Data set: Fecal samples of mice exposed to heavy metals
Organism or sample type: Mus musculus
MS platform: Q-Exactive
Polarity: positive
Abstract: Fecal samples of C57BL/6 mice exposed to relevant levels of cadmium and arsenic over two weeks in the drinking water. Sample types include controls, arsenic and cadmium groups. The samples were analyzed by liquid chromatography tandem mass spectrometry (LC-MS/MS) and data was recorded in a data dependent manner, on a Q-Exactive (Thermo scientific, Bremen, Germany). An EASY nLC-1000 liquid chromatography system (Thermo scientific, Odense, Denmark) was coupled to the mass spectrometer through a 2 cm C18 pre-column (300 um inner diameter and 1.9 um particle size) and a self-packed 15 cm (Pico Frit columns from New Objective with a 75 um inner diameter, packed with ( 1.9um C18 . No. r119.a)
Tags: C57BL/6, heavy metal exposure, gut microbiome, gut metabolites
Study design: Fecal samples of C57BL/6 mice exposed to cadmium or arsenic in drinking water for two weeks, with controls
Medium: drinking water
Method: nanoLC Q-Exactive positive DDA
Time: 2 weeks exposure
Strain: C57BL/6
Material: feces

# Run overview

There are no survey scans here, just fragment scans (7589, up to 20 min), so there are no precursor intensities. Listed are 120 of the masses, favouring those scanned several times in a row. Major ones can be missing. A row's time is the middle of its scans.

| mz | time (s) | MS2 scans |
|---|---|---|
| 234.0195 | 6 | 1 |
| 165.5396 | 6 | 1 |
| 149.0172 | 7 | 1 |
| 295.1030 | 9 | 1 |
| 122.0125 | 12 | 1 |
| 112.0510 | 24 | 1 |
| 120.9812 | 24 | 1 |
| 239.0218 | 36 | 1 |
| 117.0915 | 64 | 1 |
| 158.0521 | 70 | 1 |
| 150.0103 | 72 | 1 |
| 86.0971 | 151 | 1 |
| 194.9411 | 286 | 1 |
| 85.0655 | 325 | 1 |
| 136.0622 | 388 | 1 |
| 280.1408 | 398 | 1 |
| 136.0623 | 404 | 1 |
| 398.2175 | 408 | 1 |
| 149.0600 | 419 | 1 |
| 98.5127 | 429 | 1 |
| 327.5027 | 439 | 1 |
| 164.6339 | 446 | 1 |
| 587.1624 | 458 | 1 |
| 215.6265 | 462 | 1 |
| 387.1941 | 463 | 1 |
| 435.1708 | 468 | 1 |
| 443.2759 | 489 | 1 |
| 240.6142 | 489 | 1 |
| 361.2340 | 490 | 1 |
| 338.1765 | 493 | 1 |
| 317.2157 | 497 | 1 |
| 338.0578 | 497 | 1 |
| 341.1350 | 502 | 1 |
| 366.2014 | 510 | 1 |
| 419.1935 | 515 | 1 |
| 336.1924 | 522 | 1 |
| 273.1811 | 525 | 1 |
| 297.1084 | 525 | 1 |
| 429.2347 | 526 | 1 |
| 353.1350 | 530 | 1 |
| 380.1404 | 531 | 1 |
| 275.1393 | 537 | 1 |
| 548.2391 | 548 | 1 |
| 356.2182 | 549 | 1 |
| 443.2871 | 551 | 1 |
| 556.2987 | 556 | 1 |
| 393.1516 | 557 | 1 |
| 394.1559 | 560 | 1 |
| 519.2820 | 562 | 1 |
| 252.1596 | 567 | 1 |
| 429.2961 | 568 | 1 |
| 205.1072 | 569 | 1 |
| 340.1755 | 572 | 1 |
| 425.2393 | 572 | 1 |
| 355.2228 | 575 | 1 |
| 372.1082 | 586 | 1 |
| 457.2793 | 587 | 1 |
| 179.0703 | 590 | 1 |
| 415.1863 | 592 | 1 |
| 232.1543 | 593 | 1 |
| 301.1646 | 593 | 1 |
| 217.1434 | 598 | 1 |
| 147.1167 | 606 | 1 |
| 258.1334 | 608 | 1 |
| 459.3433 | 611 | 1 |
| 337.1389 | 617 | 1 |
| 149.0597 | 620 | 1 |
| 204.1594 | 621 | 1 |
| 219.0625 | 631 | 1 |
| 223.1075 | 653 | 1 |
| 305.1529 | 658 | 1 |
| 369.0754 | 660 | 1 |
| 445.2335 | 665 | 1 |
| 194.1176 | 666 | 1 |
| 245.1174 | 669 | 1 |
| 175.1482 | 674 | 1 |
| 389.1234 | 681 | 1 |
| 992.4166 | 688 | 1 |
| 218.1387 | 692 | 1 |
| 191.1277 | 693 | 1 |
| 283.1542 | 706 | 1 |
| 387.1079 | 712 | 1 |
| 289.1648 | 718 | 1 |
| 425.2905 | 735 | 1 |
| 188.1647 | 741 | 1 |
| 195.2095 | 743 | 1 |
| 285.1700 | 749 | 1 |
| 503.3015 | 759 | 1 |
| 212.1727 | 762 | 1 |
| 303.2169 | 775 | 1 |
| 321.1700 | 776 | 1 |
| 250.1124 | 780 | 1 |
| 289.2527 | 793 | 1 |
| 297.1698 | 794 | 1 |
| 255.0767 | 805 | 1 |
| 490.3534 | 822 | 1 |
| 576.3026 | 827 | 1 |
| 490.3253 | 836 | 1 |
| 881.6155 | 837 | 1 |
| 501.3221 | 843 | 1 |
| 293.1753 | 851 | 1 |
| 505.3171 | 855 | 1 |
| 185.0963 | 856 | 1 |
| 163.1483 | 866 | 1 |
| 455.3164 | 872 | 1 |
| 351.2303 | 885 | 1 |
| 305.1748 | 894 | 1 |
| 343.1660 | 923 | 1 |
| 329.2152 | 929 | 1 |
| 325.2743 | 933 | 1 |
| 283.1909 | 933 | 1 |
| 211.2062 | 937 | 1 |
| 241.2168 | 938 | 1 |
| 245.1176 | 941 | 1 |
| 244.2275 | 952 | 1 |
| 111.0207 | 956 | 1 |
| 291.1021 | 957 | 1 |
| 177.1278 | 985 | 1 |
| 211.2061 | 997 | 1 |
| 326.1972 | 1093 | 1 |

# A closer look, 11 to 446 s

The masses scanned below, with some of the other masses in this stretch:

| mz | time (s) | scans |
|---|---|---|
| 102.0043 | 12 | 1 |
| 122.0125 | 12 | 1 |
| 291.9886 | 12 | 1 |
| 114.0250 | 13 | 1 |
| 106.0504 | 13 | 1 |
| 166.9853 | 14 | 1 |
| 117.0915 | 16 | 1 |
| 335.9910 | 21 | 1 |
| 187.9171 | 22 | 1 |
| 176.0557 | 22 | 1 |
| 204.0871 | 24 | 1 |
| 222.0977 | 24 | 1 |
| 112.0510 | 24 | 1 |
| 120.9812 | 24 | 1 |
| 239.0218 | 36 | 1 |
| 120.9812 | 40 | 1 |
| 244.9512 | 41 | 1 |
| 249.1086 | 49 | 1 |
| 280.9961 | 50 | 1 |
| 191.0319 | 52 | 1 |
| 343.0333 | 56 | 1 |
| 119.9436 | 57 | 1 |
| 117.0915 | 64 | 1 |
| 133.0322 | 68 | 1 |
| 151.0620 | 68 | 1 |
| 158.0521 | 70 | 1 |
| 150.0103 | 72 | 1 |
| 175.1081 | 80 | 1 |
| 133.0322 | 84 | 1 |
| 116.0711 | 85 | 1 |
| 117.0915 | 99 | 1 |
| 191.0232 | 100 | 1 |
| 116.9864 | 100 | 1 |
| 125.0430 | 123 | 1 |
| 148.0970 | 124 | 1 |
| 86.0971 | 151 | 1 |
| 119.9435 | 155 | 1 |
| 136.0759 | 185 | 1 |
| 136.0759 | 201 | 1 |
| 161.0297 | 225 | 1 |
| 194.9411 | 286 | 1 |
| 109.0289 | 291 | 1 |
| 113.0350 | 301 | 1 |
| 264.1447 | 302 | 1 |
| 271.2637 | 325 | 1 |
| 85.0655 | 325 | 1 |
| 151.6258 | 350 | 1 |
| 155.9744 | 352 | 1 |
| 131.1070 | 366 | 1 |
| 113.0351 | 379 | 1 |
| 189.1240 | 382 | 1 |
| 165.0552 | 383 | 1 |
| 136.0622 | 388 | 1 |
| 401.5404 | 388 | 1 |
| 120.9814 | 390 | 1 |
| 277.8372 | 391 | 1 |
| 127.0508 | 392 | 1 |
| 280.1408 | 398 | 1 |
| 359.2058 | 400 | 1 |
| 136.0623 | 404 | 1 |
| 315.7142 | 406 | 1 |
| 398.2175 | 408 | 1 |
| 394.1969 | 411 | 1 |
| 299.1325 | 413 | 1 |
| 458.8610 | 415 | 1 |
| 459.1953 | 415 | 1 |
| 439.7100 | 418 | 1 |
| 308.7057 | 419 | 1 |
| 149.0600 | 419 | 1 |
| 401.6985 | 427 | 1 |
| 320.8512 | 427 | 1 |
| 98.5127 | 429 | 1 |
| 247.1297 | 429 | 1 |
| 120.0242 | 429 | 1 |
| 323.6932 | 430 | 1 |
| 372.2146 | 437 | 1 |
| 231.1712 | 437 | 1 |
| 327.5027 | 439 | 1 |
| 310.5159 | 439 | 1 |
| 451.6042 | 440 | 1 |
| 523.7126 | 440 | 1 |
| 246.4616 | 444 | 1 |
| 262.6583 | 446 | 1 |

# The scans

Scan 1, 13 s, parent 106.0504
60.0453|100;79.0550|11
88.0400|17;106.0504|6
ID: Fragments: 88.0400 C3H6NO2+, 60.0453 C2H6NO+. Composition C3H8NO3+; not identified further. (p = 1.00) Likely class: Carboxylic acids and derivatives. May be an in-source fragment.

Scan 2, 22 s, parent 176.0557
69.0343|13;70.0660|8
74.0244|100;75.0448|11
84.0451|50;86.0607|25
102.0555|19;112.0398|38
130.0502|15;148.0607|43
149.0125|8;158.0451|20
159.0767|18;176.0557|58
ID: Assigned ions: 84.0451 C4H6NO+, 74.0244 C2H4NO2+. Composition C6H10NO5+; not identified further. (p = 0.99) Likely class: Carboxylic acids and derivatives.

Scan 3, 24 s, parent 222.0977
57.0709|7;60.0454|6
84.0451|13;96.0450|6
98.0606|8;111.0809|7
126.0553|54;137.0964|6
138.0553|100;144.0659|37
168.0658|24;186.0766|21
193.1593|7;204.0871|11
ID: C8H15NO6, seen as [M+H]+. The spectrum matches N-acetylglucosamine, CC(=O)NC1C(O)OC(CO)C(O)C1O (MSI level 2). The isomer N-Acetyl-D-Mannosamine (CC(O)=NC(C=O)C(O)C(O)C(O)CO) fits about as well.

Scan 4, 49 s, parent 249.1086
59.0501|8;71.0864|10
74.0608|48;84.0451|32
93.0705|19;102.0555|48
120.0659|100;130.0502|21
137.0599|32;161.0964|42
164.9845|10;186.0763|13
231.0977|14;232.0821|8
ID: Peaks explained: 120.0659 C4H10NO3+, 74.0608 C3H8NO+. C9H17N2O6+; most likely C9H16N2O6 as [M+H]+. No structure assigned. (p = 1.00). Likely class: Carboxylic acids and derivatives.
Structure candidates for C9H16N2O6 [M+H]+, most likely first:
gamma-glutamylthreonine, CC(O)C(NC(=O)CCC(N)C(=O)O)C(=O)O, p=43%
not listed, p=57%

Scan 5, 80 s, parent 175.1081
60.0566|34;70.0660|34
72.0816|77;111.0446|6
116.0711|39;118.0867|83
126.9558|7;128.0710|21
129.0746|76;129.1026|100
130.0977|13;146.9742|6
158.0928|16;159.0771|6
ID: Neutral losses: CH2O2 (formic acid (or H2O + CO)) to 129.1026. Diagnostic: 72.0816 valine immonium. Tentative: Gly-Val (C7H14N2O3, [M+H]+), CC(C)C(NC(=O)CN)C(=O)O, or a close isomer.

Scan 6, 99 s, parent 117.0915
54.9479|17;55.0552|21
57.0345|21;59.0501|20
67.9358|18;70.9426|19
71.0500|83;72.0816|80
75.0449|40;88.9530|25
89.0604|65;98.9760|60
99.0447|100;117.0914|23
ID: Peaks explained: 89.0604 C4H9O2+, 75.0449 C3H7O2+, 71.0500 C4H7O+, 59.0501 C3H7O+, 57.0345 C3H5O+, 55.0552 C4H7+. C6H13O2+; most likely C6H12O2 as [M+H]+. No structure assigned. Much of the strong signal is not assigned to this ion.

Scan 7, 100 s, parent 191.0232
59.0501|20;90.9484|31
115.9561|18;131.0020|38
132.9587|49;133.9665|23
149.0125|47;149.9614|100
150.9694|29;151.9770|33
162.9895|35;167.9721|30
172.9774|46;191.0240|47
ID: Reads as inorganic or metal-containing ion. (p = 0.80)

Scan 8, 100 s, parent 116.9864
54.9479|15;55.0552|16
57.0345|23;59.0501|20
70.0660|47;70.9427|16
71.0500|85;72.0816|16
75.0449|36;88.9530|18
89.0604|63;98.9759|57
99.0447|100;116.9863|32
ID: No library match. No formula scored well. Losses from the precursor: H2O to 98.9759.

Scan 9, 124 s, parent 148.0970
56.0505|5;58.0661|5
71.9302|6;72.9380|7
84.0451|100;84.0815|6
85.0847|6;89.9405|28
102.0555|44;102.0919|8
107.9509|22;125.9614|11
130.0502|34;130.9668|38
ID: Fragments: 102.0919 C5H12NO+, 102.0555 C4H8NO2+, 84.0815 C5H10N+, 84.0451 C4H6NO+. Composition C6H14NO3+; not identified further. (p = 0.99) Likely class: Carboxylic acids and derivatives.

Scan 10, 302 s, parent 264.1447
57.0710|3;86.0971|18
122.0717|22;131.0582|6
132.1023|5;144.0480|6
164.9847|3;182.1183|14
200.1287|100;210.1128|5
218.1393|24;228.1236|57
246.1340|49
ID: Assigned ions: 228.1236 C11H18NO4+, 200.1287 C10H18NO3+. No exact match. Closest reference: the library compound, CC(C)(C)C(N)C(=O)OCC(=O)C(O)C(O)C(O)CO ([M+H]+ 294.1547), shifted by -30.0106 (-CH2O). Formula C11H21NO6, [M+H]+. The link is tentative.

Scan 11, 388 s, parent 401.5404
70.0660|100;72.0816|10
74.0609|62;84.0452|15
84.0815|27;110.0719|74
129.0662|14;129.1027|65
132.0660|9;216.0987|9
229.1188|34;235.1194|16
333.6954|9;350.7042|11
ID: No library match. No formula scored well. Low-mass fragments fit 129.1027 C6H13N2O+, 110.0719 C5H8N3+, 84.0815 C5H10N+, 74.0609 C3H8NO+, 70.0660 C4H8N+.

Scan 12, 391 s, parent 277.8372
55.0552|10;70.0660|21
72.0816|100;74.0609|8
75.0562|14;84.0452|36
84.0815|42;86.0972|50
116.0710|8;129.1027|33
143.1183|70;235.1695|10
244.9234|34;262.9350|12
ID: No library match. No formula scored well. Low-mass fragments fit 75.0562 C2H7N2O+, 74.0609 C3H8NO+, 72.0816 C4H10N+, 70.0660 C4H8N+, 55.0552 C4H7+.

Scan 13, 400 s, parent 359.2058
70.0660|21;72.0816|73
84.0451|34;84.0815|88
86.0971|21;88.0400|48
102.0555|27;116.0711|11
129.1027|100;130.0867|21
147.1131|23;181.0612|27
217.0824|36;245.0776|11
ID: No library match. No formula scored well. Low-mass fragments fit 102.0555 C4H8NO2+, 88.0400 C3H6NO2+, 84.0815 C5H10N+, 84.0451 C4H6NO+, 72.0816 C4H10N+.

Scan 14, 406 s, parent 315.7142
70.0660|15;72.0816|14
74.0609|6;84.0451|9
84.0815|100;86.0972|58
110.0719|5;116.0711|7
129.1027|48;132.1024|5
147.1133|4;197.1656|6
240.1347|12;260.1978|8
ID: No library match. No formula scored well. Low-mass fragments fit 86.0972 C5H12N+, 84.0815 C5H10N+, 84.0451 C4H6NO+, 72.0816 C4H10N+, 70.0660 C4H8N+.

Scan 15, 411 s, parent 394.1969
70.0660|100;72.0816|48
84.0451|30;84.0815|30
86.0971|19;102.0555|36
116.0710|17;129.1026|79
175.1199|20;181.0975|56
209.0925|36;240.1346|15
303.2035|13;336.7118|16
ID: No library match. No formula scored well. Low-mass fragments fit 102.0555 C4H8NO2+, 84.0815 C5H10N+, 84.0451 C4H6NO+, 72.0816 C4H10N+, 70.0660 C4H8N+.

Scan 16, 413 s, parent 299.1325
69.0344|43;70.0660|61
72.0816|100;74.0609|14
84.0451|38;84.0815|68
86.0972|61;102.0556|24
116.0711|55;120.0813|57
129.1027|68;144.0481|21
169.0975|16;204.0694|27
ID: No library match. No formula scored well. Low-mass fragments fit 120.0813 C8H10N+, 86.0972 C5H12N+, 84.0815 C5H10N+, 72.0816 C4H10N+, 70.0660 C4H8N+.

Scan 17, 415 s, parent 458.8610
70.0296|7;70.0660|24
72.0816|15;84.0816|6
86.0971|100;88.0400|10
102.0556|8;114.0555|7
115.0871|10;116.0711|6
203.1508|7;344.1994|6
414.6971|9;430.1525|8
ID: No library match. No formula scored well. Low-mass fragments fit 115.0871 C5H11N2O+, 88.0400 C3H6NO2+, 86.0971 C5H12N+, 72.0816 C4H10N+, 70.0660 C4H8N+.

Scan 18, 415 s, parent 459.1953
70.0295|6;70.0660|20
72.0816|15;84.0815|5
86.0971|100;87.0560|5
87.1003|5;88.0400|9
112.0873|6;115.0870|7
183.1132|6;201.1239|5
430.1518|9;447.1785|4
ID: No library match. Tentative formulas, best first: C19H28N6NaO6+, score 0.32. Low-mass fragments fit 115.0870 C5H11N2O+, 88.0400 C3H6NO2+, 86.0971 C5H12N+, 72.0816 C4H10N+, 70.0660 C4H8N+.

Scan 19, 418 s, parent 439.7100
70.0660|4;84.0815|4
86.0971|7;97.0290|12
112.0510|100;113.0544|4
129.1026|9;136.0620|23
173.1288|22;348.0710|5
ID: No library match. No formula scored well. Low-mass fragments fit 112.0510 C4H6N3O+, 97.0290 C5H5O2+, 86.0971 C5H12N+.

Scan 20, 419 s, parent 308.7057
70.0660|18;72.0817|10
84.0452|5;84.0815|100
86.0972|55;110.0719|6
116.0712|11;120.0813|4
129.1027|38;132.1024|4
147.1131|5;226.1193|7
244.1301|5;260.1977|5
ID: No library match. No formula scored well. Low-mass fragments fit 86.0972 C5H12N+, 84.0815 C5H10N+, 84.0452 C4H6NO+, 72.0817 C4H10N+, 70.0660 C4H8N+.

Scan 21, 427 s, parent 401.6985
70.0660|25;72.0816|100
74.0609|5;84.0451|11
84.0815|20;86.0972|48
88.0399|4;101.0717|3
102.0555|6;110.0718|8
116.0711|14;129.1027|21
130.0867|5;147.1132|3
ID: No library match. No formula scored well. Low-mass fragments fit 116.0711 C5H10NO2+, 86.0972 C5H12N+, 84.0815 C5H10N+, 72.0816 C4H10N+, 70.0660 C4H8N+.

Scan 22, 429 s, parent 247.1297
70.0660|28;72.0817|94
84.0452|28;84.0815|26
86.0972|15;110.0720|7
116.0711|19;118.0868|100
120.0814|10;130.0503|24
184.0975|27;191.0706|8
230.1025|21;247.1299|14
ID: Fragment formulas: 184.0975 C9H14NO3+, 118.0868 C5H12NO2+, 84.0815 C5H10N+, 84.0452 C4H6NO+, 72.0817 C4H10N+, 70.0660 C4H8N+. Level 3: related to the [M+H]+ ion of Gamma-Glutamylalanine, CC(NC(=O)CCC(N)C(=O)O)C(=O)O, with +C2H4 (+28.0313 Da). Ion C10H19N2O5+, neutral C10H18N2O5. The link is tentative.

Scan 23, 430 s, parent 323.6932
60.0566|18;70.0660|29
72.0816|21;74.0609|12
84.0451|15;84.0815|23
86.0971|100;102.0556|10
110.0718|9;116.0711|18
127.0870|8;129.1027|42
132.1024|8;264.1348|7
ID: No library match. No formula scored well. Low-mass fragments fit 116.0711 C5H10NO2+, 86.0971 C5H12N+, 84.0815 C5H10N+, 72.0816 C4H10N+, 70.0660 C4H8N+.

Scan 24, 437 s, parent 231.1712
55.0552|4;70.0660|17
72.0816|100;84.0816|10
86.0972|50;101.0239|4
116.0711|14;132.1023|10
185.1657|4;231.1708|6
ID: Fragments: 116.0711 C5H10NO2+, 86.0972 C5H12N+, 72.0816 C4H10N+, 70.0660 C4H8N+. C11H23N2O3+; most likely C11H22N2O3 as [M+H]+. No structure assigned. (p = 0.96) Likely class: Carboxylic acids and derivatives.

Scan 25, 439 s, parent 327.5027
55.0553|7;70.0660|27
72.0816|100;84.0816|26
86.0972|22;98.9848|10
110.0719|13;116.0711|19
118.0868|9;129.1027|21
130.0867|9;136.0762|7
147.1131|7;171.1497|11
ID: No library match. No formula scored well. Low-mass fragments fit 116.0711 C5H10NO2+, 86.0972 C5H12N+, 84.0816 C5H10N+, 72.0816 C4H10N+, 70.0660 C4H8N+.

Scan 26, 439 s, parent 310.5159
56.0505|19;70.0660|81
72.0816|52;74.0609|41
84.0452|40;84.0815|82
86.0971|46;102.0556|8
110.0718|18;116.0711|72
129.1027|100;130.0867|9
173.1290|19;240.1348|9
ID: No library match. No formula scored well. Low-mass fragments fit 86.0971 C5H12N+, 84.0815 C5H10N+, 74.0609 C3H8NO+, 72.0816 C4H10N+, 70.0660 C4H8N+.

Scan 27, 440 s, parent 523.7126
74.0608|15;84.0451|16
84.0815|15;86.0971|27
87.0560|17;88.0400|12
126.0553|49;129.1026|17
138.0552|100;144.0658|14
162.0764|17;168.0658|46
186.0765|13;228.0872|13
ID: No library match. No formula scored well. Low-mass fragments fit 87.0560 C3H7N2O+, 86.0971 C5H12N+, 84.0815 C5H10N+, 84.0451 C4H6NO+, 74.0608 C3H8NO+.

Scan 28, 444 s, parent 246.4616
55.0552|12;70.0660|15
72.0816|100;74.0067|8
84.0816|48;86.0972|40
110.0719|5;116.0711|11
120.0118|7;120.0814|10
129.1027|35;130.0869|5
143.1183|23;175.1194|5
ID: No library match. No formula scored well.

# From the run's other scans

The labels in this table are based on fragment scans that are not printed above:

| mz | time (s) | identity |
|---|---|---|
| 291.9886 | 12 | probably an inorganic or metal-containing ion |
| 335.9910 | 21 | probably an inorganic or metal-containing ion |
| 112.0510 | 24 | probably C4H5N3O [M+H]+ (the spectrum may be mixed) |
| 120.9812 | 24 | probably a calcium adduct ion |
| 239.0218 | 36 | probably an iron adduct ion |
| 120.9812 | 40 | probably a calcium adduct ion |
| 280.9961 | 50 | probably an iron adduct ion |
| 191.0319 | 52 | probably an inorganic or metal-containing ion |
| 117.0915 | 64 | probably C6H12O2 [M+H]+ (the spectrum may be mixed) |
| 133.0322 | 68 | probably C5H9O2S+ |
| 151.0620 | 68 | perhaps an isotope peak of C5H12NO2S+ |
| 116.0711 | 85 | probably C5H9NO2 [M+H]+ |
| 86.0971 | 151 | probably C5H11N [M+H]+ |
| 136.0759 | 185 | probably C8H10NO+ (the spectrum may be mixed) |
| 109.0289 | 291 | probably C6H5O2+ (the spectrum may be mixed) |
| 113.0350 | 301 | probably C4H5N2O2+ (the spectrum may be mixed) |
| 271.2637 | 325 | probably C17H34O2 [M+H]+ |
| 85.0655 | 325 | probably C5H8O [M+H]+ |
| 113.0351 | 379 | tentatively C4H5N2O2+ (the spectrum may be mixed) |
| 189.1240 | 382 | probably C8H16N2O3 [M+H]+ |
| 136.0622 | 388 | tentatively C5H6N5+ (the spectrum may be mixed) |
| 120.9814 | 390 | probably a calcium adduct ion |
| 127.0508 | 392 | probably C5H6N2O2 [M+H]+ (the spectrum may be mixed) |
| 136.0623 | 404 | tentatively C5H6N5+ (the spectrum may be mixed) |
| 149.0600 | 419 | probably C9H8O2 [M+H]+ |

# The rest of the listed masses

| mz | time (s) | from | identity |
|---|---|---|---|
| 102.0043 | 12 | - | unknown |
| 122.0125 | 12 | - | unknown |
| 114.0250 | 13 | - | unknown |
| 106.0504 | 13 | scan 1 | C3H8NO3+ |
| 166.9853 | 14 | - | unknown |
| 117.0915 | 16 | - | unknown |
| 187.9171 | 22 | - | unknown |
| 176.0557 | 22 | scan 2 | C6H10NO5+ |
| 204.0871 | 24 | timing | probably [M+H-H2O]+ of the molecule that gives 222.0977 (putatively N-acetylglucosamine or an isomer) |
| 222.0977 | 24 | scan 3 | putatively N-acetylglucosamine or an isomer, C8H15NO6 [M+H]+ |
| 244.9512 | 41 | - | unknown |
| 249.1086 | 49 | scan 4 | probably C9H16N2O6 [M+H]+ |
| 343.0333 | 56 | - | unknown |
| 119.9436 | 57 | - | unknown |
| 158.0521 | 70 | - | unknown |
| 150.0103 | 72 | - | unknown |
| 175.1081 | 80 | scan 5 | tentatively Gly-Val or an isomer, C7H14N2O3 [M+H]+ |
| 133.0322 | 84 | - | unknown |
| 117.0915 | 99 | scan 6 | probably C6H12O2 [M+H]+ (the spectrum may be mixed) |
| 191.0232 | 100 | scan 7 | probably an inorganic or metal-containing ion |
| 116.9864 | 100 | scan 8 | unknown |
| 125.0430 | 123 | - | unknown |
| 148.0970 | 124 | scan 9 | C6H14NO3+ |
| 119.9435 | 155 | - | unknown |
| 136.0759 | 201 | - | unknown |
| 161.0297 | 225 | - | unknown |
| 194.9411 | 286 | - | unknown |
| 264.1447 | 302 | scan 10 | probably C11H21NO6 [M+H]+ |
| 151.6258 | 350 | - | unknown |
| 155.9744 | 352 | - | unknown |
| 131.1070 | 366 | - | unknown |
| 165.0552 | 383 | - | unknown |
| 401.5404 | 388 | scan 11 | unknown |
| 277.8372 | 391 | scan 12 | unknown |
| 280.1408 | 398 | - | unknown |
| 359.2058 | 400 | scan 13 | unknown |
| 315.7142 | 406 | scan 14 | unknown |
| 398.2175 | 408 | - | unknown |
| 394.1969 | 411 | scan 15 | unknown |
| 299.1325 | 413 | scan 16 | unknown |
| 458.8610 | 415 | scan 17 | unknown |
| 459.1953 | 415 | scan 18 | unknown |
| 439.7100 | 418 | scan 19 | unknown |
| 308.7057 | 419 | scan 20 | unknown |
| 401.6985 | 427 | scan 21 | unknown |
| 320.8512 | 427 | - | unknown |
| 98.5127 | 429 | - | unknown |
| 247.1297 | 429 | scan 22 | probably C10H18N2O5 [M+H]+ |
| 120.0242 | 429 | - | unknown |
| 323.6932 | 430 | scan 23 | unknown |
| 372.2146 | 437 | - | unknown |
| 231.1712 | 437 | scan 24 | probably C11H22N2O3 [M+H]+ |
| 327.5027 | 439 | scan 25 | unknown |
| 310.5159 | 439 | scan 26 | unknown |
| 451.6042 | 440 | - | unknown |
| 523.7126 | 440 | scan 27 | unknown |
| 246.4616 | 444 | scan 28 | unknown |
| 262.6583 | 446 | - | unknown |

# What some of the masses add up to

- At 24 s, 2 masses probably come from one molecule, putatively N-acetylglucosamine or an isomer (C8H15NO6): 222.0977 [M+H]+ and 204.0871 [M+H-H2O]+.